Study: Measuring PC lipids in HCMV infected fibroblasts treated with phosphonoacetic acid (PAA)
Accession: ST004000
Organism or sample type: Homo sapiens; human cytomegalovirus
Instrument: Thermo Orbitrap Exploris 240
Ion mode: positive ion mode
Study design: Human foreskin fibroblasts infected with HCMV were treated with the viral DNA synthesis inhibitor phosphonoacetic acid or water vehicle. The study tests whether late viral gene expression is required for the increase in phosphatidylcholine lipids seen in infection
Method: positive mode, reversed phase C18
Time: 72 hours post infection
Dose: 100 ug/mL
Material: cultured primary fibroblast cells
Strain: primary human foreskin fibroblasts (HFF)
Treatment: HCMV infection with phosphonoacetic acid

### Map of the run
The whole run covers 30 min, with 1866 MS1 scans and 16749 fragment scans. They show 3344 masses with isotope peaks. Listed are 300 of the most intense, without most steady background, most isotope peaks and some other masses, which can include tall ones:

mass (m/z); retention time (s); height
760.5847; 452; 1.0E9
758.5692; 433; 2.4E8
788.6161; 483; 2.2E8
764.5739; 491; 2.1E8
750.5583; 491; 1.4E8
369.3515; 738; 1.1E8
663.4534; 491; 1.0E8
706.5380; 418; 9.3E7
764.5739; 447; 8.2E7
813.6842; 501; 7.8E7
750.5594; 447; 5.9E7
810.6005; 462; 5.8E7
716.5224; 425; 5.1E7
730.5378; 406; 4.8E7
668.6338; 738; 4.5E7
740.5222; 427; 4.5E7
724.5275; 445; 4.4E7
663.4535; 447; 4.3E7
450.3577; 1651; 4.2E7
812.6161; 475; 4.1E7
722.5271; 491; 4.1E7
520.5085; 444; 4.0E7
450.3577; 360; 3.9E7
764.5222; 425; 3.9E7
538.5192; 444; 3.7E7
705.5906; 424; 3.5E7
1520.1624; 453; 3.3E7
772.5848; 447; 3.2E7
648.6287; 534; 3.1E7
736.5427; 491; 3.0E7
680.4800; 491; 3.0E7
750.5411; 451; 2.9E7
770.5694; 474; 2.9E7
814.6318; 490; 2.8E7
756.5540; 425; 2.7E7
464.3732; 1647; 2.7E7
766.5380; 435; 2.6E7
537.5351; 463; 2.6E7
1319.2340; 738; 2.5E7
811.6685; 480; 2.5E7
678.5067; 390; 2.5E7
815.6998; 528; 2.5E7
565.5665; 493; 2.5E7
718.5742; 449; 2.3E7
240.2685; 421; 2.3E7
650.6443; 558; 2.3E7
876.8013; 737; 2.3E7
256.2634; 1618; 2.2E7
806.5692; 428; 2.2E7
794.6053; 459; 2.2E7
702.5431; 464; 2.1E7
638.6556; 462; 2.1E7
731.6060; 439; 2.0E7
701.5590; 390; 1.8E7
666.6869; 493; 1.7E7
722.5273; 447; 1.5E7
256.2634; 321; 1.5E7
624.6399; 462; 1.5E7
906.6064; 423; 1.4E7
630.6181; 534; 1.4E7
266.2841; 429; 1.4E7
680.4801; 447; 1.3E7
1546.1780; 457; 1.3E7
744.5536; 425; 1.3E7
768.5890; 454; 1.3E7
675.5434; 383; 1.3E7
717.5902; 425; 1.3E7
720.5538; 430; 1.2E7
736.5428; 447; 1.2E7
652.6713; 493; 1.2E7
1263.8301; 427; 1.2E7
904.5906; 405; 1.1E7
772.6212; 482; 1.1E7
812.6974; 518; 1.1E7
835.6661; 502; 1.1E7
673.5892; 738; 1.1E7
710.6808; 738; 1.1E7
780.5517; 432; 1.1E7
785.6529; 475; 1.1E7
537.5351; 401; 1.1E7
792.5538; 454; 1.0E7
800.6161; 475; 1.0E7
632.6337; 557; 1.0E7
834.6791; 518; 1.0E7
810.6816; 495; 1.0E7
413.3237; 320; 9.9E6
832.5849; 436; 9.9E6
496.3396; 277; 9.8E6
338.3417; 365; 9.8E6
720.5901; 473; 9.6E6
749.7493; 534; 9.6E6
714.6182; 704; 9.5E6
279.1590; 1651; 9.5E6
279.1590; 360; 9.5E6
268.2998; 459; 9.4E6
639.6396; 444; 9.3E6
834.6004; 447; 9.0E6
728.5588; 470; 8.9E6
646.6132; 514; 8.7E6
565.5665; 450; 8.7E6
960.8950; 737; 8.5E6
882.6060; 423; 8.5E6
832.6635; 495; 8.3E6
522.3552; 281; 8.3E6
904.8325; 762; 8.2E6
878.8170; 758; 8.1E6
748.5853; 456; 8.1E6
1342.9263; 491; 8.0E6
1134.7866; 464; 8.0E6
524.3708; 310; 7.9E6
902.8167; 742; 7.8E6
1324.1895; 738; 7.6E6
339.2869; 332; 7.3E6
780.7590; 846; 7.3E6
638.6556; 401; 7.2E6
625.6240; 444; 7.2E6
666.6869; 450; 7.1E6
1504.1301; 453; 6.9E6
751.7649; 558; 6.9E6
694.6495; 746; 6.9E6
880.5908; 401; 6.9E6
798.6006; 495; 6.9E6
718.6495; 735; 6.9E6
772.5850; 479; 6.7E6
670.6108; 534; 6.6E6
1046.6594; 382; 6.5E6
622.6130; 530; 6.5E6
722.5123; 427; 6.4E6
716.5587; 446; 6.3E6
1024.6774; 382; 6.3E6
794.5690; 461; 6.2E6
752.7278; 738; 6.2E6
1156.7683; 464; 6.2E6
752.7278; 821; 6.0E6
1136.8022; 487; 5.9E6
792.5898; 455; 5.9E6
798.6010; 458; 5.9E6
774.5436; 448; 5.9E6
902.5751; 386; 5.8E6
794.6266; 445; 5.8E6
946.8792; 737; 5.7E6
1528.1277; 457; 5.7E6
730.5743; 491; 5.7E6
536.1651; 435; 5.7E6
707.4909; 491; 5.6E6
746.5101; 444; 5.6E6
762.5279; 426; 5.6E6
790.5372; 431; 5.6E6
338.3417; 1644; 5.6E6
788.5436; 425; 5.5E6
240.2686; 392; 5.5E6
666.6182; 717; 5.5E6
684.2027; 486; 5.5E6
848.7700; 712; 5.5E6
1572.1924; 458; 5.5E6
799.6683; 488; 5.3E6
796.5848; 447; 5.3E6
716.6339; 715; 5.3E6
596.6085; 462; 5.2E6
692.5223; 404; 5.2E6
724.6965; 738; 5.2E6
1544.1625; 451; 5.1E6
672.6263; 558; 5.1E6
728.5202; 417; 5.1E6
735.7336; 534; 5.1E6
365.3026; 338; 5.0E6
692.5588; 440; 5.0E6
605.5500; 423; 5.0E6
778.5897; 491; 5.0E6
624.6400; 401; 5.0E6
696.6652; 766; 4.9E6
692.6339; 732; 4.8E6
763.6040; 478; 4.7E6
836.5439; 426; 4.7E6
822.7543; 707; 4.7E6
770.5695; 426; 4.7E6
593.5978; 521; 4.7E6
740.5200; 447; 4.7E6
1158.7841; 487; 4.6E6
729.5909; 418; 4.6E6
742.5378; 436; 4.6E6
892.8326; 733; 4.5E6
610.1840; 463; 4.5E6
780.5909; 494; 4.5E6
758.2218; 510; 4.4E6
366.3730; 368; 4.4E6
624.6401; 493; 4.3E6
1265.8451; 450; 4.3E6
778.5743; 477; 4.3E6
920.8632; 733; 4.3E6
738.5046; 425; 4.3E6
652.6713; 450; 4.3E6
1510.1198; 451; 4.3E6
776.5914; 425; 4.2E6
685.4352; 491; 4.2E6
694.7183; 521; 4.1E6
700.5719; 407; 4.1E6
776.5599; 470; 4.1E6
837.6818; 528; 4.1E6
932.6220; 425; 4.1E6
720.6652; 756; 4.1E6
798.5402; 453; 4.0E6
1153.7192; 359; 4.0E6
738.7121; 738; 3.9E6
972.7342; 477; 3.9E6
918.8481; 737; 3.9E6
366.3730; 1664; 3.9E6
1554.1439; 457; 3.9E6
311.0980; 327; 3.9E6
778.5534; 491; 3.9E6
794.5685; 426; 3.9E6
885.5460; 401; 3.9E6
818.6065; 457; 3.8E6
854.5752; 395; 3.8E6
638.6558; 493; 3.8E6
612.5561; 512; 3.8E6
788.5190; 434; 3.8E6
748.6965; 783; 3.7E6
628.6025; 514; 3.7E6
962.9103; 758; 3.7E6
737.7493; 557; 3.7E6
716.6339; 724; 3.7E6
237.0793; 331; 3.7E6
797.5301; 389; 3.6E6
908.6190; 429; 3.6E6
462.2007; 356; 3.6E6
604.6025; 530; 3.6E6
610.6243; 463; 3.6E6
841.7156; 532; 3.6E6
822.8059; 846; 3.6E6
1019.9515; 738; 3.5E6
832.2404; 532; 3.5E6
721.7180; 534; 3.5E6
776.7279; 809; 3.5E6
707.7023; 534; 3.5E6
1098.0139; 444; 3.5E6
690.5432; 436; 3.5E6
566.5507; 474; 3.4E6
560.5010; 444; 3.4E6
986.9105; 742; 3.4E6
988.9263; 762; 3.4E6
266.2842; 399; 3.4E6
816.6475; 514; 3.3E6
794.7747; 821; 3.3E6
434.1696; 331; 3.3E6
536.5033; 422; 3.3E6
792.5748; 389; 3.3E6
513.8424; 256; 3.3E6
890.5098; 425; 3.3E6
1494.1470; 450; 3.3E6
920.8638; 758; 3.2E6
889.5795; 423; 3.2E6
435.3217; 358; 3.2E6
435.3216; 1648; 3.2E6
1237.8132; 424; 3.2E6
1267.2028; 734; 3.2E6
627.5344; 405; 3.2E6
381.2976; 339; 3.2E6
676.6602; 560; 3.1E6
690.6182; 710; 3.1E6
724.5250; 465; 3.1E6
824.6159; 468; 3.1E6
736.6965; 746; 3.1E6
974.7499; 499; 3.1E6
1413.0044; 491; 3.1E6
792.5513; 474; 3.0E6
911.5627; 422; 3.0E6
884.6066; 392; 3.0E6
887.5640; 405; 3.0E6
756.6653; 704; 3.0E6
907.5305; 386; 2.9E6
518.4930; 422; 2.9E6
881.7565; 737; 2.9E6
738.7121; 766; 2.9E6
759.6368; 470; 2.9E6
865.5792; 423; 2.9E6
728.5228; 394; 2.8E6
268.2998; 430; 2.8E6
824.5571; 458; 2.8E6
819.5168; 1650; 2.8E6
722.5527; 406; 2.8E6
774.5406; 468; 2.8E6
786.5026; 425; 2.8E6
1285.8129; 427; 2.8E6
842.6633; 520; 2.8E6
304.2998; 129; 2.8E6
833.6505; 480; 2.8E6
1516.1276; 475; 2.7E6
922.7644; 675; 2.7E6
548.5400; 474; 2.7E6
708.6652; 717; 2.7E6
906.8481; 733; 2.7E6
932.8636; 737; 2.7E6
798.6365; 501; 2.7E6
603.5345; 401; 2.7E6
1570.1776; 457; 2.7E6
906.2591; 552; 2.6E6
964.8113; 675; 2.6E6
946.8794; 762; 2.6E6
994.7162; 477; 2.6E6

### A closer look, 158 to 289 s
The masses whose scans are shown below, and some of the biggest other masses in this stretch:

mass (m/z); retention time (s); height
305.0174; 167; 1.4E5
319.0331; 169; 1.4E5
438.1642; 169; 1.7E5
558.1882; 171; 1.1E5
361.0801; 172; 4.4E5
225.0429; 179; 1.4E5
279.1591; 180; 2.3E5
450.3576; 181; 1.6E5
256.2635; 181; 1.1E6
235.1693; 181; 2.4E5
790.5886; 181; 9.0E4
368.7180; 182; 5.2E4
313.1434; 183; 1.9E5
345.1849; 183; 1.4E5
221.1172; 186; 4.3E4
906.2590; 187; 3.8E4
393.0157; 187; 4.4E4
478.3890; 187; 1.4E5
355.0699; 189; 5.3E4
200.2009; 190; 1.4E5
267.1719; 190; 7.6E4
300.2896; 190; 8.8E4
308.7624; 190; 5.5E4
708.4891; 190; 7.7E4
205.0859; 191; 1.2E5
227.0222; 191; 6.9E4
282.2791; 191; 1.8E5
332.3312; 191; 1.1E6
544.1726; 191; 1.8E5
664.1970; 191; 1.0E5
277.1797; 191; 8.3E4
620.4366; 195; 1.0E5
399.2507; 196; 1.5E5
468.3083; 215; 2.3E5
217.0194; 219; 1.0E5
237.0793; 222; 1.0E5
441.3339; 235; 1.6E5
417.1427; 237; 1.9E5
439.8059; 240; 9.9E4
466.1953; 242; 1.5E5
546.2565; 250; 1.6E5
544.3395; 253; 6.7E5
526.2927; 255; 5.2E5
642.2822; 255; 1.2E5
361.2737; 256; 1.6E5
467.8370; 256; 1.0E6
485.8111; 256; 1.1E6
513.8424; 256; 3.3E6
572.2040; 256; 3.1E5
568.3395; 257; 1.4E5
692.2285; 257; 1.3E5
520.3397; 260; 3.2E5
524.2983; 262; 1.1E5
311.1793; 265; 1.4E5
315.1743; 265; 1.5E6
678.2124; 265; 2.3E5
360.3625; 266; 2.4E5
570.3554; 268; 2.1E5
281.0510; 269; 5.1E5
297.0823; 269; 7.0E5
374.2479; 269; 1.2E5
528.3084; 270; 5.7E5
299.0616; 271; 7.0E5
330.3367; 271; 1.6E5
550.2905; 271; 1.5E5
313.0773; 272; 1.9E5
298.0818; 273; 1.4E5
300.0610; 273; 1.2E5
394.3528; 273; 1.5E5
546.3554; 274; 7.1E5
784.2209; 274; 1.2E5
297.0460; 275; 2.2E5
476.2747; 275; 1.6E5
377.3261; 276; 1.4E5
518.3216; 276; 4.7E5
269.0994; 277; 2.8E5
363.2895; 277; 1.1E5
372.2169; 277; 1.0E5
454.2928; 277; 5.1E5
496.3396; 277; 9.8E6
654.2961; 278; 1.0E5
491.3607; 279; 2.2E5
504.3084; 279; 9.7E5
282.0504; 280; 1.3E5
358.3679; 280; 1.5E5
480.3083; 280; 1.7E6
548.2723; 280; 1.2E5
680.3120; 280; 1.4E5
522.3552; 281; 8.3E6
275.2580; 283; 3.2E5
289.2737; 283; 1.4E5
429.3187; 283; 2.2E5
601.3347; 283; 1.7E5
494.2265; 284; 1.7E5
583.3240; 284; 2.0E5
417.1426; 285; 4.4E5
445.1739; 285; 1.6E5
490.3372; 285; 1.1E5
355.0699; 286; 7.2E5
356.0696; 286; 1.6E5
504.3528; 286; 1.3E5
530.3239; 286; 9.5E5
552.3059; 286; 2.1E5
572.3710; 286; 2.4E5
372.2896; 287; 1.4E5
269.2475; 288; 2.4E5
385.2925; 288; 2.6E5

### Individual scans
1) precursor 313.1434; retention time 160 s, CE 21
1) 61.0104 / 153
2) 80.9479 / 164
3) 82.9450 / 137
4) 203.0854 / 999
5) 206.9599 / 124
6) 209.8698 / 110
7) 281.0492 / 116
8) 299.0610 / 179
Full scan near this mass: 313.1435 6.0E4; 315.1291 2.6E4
Tentative formulas, best first: C19H21O4+, score 0.10.

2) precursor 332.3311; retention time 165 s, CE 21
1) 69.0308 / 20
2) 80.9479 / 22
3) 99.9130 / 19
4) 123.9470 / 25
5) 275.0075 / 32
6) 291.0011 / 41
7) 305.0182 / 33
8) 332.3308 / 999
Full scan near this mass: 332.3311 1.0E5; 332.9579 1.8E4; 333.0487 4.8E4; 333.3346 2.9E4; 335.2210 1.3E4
The ion is C23H42N+. A better scan would help confirm this.

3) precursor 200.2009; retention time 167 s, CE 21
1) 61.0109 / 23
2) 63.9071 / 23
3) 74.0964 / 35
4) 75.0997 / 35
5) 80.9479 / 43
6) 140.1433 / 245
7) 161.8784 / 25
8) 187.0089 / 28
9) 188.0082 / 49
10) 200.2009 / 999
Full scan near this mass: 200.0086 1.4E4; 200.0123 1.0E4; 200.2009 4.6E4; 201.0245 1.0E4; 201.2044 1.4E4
Likely formula C12H25NO ([M+H]+, ion C12H26NO+). A better scan would help confirm this. Estimated probability 0.75.
Assigned peaks: 74.0964 C4H12N+; 140.1433 C9H18N+ loss of C3H8O; 200.2009 C12H26NO+ (precursor)

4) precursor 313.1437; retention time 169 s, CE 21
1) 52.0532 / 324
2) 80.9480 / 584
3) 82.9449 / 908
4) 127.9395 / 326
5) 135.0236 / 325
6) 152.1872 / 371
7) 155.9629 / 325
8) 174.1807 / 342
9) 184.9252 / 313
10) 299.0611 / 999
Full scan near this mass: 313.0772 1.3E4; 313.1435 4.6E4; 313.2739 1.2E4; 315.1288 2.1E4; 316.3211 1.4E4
Tentative composition C19H21O4+. A better scan would help confirm this. Some main peaks are unassigned, so the spectrum may be mixed.

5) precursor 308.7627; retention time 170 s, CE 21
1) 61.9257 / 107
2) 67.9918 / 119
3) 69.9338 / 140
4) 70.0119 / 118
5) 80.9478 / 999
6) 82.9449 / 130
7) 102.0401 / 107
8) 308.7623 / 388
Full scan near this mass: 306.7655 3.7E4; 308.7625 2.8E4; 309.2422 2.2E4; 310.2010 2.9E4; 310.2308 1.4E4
Likely inorganic or metal-containing ion. Estimated probability 0.65.

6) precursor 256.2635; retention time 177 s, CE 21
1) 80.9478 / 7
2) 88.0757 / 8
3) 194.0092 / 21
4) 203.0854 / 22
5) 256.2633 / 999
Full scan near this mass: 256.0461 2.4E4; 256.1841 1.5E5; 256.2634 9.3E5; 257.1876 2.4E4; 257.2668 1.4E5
The ion is C16H34NO+. A better scan would help confirm this.

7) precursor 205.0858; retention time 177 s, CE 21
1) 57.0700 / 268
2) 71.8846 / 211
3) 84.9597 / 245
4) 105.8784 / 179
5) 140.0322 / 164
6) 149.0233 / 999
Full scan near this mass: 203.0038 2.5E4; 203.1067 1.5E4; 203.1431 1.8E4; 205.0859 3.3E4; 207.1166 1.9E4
The ion is C12H13O3+. Estimated probability 0.97.
Assigned peaks: 57.0700 C4H9+; 149.0233 C8H5O3+ loss of C4H8

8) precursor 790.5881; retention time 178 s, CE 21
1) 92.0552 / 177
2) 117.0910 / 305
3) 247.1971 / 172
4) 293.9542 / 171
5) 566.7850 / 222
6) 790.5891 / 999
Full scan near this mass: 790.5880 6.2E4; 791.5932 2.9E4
The ion is C39H84NO14+. A better scan would help confirm this.

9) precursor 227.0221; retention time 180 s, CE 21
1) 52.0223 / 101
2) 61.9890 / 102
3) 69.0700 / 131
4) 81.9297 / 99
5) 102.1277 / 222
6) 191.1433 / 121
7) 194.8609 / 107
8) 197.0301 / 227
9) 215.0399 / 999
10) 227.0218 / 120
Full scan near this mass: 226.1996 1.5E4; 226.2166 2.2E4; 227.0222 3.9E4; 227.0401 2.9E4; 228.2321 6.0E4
Unknown. The spectrum may be mixed.

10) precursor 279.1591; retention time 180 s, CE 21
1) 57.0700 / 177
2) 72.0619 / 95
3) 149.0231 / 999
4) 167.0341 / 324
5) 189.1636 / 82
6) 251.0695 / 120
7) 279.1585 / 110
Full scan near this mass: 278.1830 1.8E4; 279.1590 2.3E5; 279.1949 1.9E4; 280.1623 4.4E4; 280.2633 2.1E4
Tentatively MEHP, CCCCC(CC)COC(=O)c1ccccc1C(=O)O (C16H22O4, [M+H]+). Estimated probability 0.65.
Possible structures for C16H22O4 [M+H]+ (probability): MEHP, CCCCC(CC)COC(=O)c1ccccc1C(=O)O 65%; Octyl hydrogen phthalate, CCCCCCCCOC(=O)c1ccccc1C(=O)O 4%; none of these 31%
Assigned peaks: 57.0700 C4H9+; 149.0231 C8H5O3+; 167.0341 C8H7O4+; 189.1636 C14H21+ loss of C2H2O4; 279.1585 C16H23O4+ (precursor)

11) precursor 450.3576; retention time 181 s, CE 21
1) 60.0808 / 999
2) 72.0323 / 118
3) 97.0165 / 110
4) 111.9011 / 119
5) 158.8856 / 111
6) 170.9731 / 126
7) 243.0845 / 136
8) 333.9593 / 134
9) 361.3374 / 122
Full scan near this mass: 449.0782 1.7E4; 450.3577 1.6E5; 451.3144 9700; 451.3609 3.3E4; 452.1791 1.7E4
Tentative composition C27H48NO4+. Estimated probability 0.68.
Assigned peaks: 60.0808 C3H10N+; 97.0165 C4H3NO2+•

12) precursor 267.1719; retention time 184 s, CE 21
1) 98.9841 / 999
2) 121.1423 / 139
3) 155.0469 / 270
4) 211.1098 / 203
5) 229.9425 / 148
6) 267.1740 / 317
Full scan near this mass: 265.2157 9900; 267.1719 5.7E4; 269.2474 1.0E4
Tributyl phosphate, CCCCOP(=O)(OCCCC)OCCCC; C12H27O4P, [M+H]+. No standard was run. Estimated probability 0.90. Likely class: Organic phosphoric acids and derivatives.
Possible structures for C12H27O4P [M+H]+ (probability): Tributyl phosphate, CCCCOP(=O)(OCCCC)OCCCC 90%; none of these 10%
Assigned peaks: 98.9841 H4O4P+; 155.0469 C4H12O4P+; 211.1098 C8H20O4P+ (*OP(=O)(OCCCC)OCCCC); 267.1740 C12H28O4P+ (precursor)

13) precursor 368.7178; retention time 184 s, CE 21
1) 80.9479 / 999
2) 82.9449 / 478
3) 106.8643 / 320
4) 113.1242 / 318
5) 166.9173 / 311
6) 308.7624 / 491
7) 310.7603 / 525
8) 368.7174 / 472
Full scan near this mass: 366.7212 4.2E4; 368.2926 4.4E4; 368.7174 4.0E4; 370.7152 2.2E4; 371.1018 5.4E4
Likely inorganic or metal-containing ion. Estimated probability 0.65. The spectrum may be mixed.

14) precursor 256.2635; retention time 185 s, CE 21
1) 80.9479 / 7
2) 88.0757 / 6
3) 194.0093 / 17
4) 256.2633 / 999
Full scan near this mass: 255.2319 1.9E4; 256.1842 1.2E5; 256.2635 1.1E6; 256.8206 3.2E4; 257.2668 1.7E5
The ion is C16H34NO+. A better scan would help confirm this.

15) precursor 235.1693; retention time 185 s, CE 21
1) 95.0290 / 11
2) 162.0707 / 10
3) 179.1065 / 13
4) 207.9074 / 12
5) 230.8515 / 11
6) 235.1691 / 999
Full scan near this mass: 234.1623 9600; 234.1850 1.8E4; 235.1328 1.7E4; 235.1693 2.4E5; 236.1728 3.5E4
Likely formula C15H22O2 ([M+H]+, ion C15H23O2+).

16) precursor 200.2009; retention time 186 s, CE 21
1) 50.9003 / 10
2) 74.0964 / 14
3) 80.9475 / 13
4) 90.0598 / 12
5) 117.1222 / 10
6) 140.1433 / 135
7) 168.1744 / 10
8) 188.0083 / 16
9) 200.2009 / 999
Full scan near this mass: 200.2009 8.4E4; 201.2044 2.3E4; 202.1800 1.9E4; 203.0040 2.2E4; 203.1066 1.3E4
The ion is C12H26NO+. Estimated probability 1.00.
Assigned peaks: 74.0964 C4H12N+; 140.1433 C9H18N+ loss of C3H8O; 168.1744 C11H22N+ loss of CH4O; 200.2009 C12H26NO+ (precursor)

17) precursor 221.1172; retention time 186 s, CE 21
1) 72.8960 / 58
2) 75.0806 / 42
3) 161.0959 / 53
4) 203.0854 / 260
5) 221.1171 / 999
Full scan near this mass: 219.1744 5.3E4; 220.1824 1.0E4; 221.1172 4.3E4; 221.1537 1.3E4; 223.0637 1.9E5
The ion is C13H17O3+. A better scan would help confirm this.

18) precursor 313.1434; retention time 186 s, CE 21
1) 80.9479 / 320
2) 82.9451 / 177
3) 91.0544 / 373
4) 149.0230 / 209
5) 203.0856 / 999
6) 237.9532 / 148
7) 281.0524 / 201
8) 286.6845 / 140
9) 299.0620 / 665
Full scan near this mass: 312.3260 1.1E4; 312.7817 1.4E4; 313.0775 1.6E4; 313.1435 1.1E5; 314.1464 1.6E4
No annotation.

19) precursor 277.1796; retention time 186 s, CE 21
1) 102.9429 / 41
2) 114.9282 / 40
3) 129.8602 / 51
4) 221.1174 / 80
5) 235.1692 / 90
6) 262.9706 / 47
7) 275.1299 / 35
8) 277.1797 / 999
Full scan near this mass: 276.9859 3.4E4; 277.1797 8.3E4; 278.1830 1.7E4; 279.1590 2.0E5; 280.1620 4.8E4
Tentative composition C17H25O3+.

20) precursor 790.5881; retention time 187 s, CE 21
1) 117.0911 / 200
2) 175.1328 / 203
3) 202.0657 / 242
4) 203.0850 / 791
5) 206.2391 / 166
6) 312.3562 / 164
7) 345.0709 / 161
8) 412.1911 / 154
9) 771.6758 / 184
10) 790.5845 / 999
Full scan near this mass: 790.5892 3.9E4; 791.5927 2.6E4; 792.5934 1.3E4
The ion is C39H84NO14+. A better scan would help confirm this. Estimated probability 0.92.
Assigned peaks: 117.0911 C6H13O2+; 175.1328 C9H19O3+; 202.0657 C15H8N+; 203.0850 C16H11+; 790.5845 C39H84NO14+ (precursor)

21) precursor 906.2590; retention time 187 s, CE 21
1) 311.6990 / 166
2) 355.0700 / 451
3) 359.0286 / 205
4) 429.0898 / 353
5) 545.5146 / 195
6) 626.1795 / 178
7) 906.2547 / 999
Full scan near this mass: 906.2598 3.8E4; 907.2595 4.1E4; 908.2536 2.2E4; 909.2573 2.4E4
Likely siloxane background ion. A better scan would help confirm this. Estimated probability 0.93.

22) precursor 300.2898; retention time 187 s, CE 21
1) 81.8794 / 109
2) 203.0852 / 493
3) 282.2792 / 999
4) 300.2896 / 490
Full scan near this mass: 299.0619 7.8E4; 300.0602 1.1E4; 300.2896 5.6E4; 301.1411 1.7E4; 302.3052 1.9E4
Likely formula C18H37NO2 ([M+H]+, ion C18H38NO2+). Estimated probability 0.72.
Assigned peaks: 282.2792 C18H36NO+ loss of H2O; 300.2896 C18H38NO2+ (precursor)

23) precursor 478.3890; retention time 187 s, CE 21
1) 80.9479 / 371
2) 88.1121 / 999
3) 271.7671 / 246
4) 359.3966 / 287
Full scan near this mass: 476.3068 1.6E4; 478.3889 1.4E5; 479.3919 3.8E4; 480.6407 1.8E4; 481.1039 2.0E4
Tentative composition C29H52NO4+. Estimated probability 0.86. Likely class: Steroids and steroid derivatives.
Assigned peaks: 88.1121 C5H14N+

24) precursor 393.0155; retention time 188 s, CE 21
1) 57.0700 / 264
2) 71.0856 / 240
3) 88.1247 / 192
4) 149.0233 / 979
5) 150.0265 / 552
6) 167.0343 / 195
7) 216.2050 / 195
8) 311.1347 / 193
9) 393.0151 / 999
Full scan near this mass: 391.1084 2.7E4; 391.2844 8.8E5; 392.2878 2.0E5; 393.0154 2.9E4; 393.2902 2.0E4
Unknown.

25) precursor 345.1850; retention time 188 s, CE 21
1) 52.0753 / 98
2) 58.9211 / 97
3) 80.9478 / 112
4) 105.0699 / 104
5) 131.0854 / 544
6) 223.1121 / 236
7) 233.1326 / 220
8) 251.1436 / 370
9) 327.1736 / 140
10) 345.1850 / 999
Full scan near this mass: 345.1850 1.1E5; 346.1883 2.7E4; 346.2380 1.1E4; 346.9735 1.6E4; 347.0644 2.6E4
Tentative composition C24H25O2+. Estimated probability 0.76.
Assigned peaks: 105.0699 C8H9+; 131.0854 C10H11+; 223.1121 C16H15O+; 233.1326 C18H17+; 251.1436 C18H19O+ loss of C6H6O; 327.1736 C24H23O+ loss of H2O; 345.1850 C24H25O2+ (precursor)

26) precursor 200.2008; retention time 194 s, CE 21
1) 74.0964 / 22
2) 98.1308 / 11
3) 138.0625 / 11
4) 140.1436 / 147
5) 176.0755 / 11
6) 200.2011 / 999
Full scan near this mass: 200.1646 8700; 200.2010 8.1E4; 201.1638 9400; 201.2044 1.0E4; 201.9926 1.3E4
The ion is C12H26NO+. Estimated probability 0.97.
Assigned peaks: 74.0964 C4H12N+; 140.1436 C9H18N+ loss of C3H8O; 200.2011 C12H26NO+ (precursor)

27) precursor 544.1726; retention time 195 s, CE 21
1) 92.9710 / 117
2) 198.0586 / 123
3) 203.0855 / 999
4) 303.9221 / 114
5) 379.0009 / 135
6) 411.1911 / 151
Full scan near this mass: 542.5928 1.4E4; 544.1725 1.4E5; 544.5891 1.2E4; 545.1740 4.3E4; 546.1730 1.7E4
Tentative formulas, best first: C24H31N3NaO8S+, score 0.29.

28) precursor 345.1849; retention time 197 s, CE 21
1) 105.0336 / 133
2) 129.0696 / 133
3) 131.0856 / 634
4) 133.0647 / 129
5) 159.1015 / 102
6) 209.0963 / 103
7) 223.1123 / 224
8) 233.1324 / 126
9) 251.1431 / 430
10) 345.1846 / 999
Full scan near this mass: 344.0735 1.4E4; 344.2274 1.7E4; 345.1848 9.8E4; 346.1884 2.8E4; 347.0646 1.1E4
Tentative composition C24H25O2+. Estimated probability 0.76.
Assigned peaks: 105.0336 C7H5O+; 129.0696 C10H9+; 131.0856 C10H11+; 133.0647 C9H9O+; 209.0963 C15H13O+; 223.1123 C16H15O+; 233.1324 C18H17+; 251.1431 C18H19O+ loss of C6H6O; 345.1846 C24H25O2+ (precursor)

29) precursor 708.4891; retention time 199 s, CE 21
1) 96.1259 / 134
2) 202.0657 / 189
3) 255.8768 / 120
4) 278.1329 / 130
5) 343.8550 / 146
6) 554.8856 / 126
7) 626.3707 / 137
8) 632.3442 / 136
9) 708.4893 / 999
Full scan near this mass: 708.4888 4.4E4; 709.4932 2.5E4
The ion is C36H70NO12+. A better scan would help confirm this.

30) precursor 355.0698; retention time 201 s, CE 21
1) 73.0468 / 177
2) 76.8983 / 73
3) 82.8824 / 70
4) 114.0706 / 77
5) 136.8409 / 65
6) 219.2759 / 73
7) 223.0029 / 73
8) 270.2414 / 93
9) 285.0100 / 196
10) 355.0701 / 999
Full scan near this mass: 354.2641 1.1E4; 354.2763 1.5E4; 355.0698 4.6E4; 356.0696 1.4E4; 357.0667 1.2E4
Likely siloxane background ion. A better scan would help confirm this. Estimated probability 0.93.

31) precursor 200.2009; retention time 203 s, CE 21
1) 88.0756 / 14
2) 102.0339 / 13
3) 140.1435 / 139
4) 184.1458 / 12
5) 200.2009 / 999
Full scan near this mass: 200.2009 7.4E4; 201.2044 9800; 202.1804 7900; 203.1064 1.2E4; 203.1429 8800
Likely formula C12H25NO ([M+H]+, ion C12H26NO+). Estimated probability 0.79.
Assigned peaks: 88.0756 C4H10NO+; 140.1435 C9H18N+ loss of C3H8O; 200.2009 C12H26NO+ (precursor)

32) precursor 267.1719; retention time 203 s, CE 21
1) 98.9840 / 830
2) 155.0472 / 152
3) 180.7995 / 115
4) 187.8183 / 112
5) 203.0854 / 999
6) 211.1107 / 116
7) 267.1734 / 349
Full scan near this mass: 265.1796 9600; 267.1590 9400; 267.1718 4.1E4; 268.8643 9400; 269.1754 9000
The ion is C12H28O4P+. A better scan would help confirm this.

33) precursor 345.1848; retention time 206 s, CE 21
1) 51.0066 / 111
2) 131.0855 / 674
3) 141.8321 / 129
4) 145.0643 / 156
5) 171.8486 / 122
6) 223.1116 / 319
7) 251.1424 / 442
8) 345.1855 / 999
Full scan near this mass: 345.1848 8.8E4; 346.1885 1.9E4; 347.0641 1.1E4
Tentative composition C24H25O2+. Estimated probability 0.76.
Assigned peaks: 131.0855 C10H11+; 145.0643 C10H9O+; 223.1116 C16H15O+; 251.1424 C18H19O+ loss of C6H6O; 345.1855 C24H25O2+ (precursor)

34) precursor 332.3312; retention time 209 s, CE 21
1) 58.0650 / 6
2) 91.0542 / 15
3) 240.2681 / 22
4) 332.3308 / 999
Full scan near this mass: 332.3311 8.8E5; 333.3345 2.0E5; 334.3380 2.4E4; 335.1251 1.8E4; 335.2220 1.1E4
[M]+ of C23H42N: Benzyl-dimethyl-tetradecylammonium, CCCCCCCCCCCCCC[N+](C)(C)Cc1ccccc1, or an isomer much like it. Estimated probability 0.96.
Possible structures for C23H42N [M]+ (probability): Benzyl-dimethyl-tetradecylammonium, CCCCCCCCCCCCCC[N+](C)(C)Cc1ccccc1 48%; none of these 52%
Assigned peaks: 58.0650 C3H8N+; 91.0542 C7H7+; 240.2681 C16H34N+ loss of C7H8; 332.3308 C23H42N+ (precursor)

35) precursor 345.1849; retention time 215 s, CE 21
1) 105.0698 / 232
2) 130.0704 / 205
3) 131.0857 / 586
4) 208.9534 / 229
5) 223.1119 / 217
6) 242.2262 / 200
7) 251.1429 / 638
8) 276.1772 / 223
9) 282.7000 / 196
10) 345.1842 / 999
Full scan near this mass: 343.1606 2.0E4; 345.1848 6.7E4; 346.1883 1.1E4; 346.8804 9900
The ion is C24H25O2+. A better scan would help confirm this.

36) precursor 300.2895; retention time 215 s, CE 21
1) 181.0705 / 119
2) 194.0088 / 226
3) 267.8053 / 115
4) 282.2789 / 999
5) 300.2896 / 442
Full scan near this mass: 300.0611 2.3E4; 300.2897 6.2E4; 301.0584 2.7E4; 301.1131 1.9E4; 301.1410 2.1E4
Likely formula C18H37NO2 ([M+H]+, ion C18H38NO2+). Estimated probability 0.71.
Assigned peaks: 282.2789 C18H36NO+ loss of H2O; 300.2896 C18H38NO2+ (precursor)

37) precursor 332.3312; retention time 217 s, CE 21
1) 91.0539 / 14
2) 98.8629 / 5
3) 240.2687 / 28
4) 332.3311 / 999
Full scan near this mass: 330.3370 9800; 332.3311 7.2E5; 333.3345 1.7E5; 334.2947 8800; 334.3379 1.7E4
[M]+ of C23H42N; probably Benzyl-dimethyl-tetradecylammonium, CCCCCCCCCCCCCC[N+](C)(C)Cc1ccccc1 or a near isomer. Estimated probability 0.90.
Possible structures (probability): Benzyl-dimethyl-tetradecylammonium, CCCCCCCCCCCCCC[N+](C)(C)Cc1ccccc1 as [M]+ 48%; N-benzyl-14-methylpentadecan-1-amine, CC(C)CCCCCCCCCCCCCNCc1ccccc1 as [M+H]+ 8%; N-benzylhexadecan-1-amine, CCCCCCCCCCCCCCCCNCc1ccccc1 as [M+H]+ 4%; none of these 40%
Assigned peaks: 91.0539 C7H7+; 240.2687 C16H34N+ loss of C7H8; 332.3311 C23H42N+ (precursor)

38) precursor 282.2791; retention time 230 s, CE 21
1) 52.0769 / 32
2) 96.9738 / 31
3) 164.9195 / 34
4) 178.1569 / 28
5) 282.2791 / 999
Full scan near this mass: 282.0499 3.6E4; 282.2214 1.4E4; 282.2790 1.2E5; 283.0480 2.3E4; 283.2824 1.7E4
Tentative composition C18H36NO+.

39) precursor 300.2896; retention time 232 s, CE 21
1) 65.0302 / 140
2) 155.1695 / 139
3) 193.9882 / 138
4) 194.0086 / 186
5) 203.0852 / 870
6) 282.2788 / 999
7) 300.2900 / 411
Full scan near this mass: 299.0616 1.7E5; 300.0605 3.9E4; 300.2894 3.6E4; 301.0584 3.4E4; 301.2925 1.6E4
Likely formula C18H37NO2 ([M+H]+, ion C18H38NO2+). The spectrum may be mixed.

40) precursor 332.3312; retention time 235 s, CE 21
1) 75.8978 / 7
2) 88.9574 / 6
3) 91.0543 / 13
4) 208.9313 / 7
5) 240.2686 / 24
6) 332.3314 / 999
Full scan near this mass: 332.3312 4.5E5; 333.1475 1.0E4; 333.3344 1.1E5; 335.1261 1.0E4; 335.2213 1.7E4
[M]+ of C23H42N; probably Benzyl-dimethyl-tetradecylammonium, CCCCCCCCCCCCCC[N+](C)(C)Cc1ccccc1 or a near isomer. Estimated probability 0.83. Likely class: Benzene and substituted derivatives.
Possible structures (probability): Benzyl-dimethyl-tetradecylammonium, CCCCCCCCCCCCCC[N+](C)(C)Cc1ccccc1 as [M]+ 48%; N-benzyl-14-methylpentadecan-1-amine, CC(C)CCCCCCCCCCCCCNCc1ccccc1 as [M+H]+ 10%; N-benzylhexadecan-1-amine, CCCCCCCCCCCCCCCCNCc1ccccc1 as [M+H]+ 7%; none of these 35%
Assigned peaks: 91.0543 C7H7+; 240.2686 C16H34N+ loss of C7H8; 332.3314 C23H42N+ (precursor)

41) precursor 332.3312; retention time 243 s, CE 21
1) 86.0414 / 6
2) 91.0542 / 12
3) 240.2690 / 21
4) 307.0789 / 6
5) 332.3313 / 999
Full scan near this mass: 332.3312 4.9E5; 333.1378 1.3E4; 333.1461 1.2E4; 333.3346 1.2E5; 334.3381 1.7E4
[M]+ of C23H42N; a weak lead is Benzyl-dimethyl-tetradecylammonium, CCCCCCCCCCCCCC[N+](C)(C)Cc1ccccc1 or something close to it. Estimated probability 0.60.
Assigned peaks: 91.0542 C7H7+; 240.2690 C16H34N+ loss of C7H8; 332.3313 C23H42N+ (precursor)

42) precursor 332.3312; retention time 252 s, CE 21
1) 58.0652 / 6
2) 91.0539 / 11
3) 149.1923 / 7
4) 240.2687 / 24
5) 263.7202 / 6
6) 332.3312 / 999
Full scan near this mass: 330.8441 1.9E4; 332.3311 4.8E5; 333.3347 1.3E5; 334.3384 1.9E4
[M]+ of C23H42N; a weak lead is Benzyl-dimethyl-tetradecylammonium, CCCCCCCCCCCCCC[N+](C)(C)Cc1ccccc1 or something close to it. Estimated probability 0.60.
Assigned peaks: 58.0652 C3H8N+; 91.0539 C7H7+; 240.2687 C16H34N+ loss of C7H8; 332.3312 C23H42N+ (precursor)

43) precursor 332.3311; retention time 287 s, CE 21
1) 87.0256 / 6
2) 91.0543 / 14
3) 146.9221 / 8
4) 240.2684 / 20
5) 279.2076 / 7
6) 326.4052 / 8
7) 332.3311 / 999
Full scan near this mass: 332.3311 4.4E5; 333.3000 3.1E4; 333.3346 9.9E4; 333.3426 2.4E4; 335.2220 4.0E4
[M]+ of C23H42N; a weak lead is Benzyl-dimethyl-tetradecylammonium, CCCCCCCCCCCCCC[N+](C)(C)Cc1ccccc1 or something close to it. Estimated probability 0.61. Likely class: Benzene and substituted derivatives.
Assigned peaks: 91.0543 C7H7+; 240.2684 C16H34N+ loss of C7H8; 332.3311 C23H42N+ (precursor)

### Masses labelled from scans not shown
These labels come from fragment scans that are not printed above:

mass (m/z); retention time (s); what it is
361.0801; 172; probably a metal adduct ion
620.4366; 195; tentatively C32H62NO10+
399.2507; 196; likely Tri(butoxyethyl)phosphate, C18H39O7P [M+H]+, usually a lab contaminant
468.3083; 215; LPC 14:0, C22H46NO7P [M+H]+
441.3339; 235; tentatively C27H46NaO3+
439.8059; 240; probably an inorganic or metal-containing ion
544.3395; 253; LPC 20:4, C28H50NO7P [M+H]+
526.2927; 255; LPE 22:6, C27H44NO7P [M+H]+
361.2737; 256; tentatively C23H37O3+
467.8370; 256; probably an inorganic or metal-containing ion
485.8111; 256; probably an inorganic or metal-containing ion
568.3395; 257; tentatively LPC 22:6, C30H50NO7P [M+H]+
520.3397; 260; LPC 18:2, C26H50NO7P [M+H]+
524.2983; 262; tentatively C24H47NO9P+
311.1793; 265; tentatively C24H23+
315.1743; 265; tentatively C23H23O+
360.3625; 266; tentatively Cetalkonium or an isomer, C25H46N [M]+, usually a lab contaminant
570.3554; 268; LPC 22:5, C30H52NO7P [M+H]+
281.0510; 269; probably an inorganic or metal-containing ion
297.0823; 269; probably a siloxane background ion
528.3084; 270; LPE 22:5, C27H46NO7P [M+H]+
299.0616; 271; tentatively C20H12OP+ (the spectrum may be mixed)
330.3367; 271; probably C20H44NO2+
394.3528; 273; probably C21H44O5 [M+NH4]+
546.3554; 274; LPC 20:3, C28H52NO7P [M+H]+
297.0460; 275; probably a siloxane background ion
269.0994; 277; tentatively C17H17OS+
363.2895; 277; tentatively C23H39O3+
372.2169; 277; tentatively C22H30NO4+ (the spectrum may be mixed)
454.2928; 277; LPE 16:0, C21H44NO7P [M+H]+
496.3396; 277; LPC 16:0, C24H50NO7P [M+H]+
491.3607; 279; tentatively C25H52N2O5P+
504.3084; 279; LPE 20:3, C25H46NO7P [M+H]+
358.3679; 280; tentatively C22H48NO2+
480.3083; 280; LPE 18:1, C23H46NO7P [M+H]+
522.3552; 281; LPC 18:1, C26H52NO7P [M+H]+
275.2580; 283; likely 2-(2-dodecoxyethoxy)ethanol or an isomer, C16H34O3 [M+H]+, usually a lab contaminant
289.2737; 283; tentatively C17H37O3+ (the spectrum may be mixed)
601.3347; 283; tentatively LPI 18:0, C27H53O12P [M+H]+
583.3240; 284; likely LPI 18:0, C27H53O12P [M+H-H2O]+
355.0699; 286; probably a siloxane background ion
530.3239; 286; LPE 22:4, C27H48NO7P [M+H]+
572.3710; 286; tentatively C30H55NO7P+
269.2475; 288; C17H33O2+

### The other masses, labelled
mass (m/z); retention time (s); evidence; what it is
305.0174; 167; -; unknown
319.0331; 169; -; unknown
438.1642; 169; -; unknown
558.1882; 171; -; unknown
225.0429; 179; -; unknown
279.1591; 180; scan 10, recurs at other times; tentatively MEHP, C16H22O4 [M+H]+, usually a lab contaminant (perhaps background, or a peak's tail)
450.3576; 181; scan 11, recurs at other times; tentatively C27H48NO4+ (perhaps background, or a peak's tail)
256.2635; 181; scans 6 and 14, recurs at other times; probably C16H34NO+ (perhaps background, or a peak's tail)
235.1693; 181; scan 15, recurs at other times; probably C15H22O2 [M+H]+ (perhaps background, or a peak's tail)
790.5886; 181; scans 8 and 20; probably C39H84NO14+
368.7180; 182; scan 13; probably an inorganic or metal-containing ion
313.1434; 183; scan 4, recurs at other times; tentatively C19H21O4+ (the spectrum may be mixed) (perhaps background, or a peak's tail)
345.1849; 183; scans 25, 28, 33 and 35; tentatively C24H25O2+
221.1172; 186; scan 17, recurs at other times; probably C13H17O3+ (perhaps background, or a peak's tail)
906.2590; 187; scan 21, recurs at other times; probably a siloxane background ion (perhaps background, or a peak's tail)
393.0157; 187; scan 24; unknown
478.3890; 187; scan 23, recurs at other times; tentatively C29H52NO4+ (perhaps background, or a peak's tail)
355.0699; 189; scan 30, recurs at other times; probably a siloxane background ion (perhaps background, or a peak's tail)
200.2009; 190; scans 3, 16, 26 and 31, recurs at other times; probably C12H25NO [M+H]+ (perhaps background, or a peak's tail)
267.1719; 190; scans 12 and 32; Tributyl phosphate, C12H27O4P [M+H]+, usually a lab contaminant
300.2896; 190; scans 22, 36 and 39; probably C18H37NO2 [M+H]+
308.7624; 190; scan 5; probably an inorganic or metal-containing ion
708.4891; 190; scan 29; probably C36H70NO12+
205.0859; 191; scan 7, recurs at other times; C12H13O3+ (perhaps background, or a peak's tail)
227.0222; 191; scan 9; unknown
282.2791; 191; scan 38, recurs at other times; tentatively C18H36NO+ (perhaps background, or a peak's tail)
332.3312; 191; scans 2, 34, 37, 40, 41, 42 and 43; Benzyl-dimethyl-tetradecylammonium or an isomer, C23H42N [M]+, usually a lab contaminant
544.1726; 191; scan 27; unknown
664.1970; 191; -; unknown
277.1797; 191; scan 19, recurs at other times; tentatively C17H25O3+ (perhaps background, or a peak's tail)
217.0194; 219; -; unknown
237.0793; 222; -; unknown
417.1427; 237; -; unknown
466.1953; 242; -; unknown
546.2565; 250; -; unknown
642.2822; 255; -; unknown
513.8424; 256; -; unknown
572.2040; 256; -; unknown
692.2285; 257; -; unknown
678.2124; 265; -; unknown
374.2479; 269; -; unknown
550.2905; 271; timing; probably [M+Na]+ of the molecule that gives 528.3084 (LPE 22:5)
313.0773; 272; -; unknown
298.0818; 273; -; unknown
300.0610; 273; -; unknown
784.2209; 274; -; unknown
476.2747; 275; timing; probably [M+Na]+ of the molecule that gives 454.2928 (LPE 16:0)
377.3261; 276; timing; probably [M+H]+ of the molecule that gives 394.3528 (C21H44O5)
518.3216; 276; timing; probably [M+Na]+ of the molecule that gives 496.3396 (LPC 16:0)
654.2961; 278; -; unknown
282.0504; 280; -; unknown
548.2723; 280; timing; probably [M+2Na-H]+ of the molecule that gives 504.3084 (LPE 20:3)
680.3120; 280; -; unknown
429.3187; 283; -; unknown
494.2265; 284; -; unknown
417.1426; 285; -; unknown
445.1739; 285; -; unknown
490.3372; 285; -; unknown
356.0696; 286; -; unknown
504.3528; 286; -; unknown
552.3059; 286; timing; probably [M+Na]+ of the molecule that gives 530.3239 (LPE 22:4)
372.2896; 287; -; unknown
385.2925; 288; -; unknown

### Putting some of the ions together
- At 270 s, 2 masses probably come from one molecule, LPE 22:5 (C27H46NO7P): 528.3084 [M+H]+ and 550.2905 [M+Na]+.
- At 273 s, 2 masses probably come from one molecule, C21H44O5: 394.3528 [M+NH4]+ and 377.3261 [M+H]+.
- At 277 s, 2 masses probably come from one molecule, LPC 16:0 (C24H50NO7P): 496.3396 [M+H]+ and 518.3216 [M+Na]+.
- At 277 s, 2 masses probably come from one molecule, LPE 16:0 (C21H44NO7P): 454.2928 [M+H]+ and 476.2747 [M+Na]+.
- At 279 s, 2 masses probably come from one molecule, LPE 20:3 (C25H46NO7P): 504.3084 [M+H]+ and 548.2723 [M+2Na-H]+.
- At 286 s, 2 masses probably come from one molecule, LPE 22:4 (C27H48NO7P): 530.3239 [M+H]+ and 552.3059 [M+Na]+.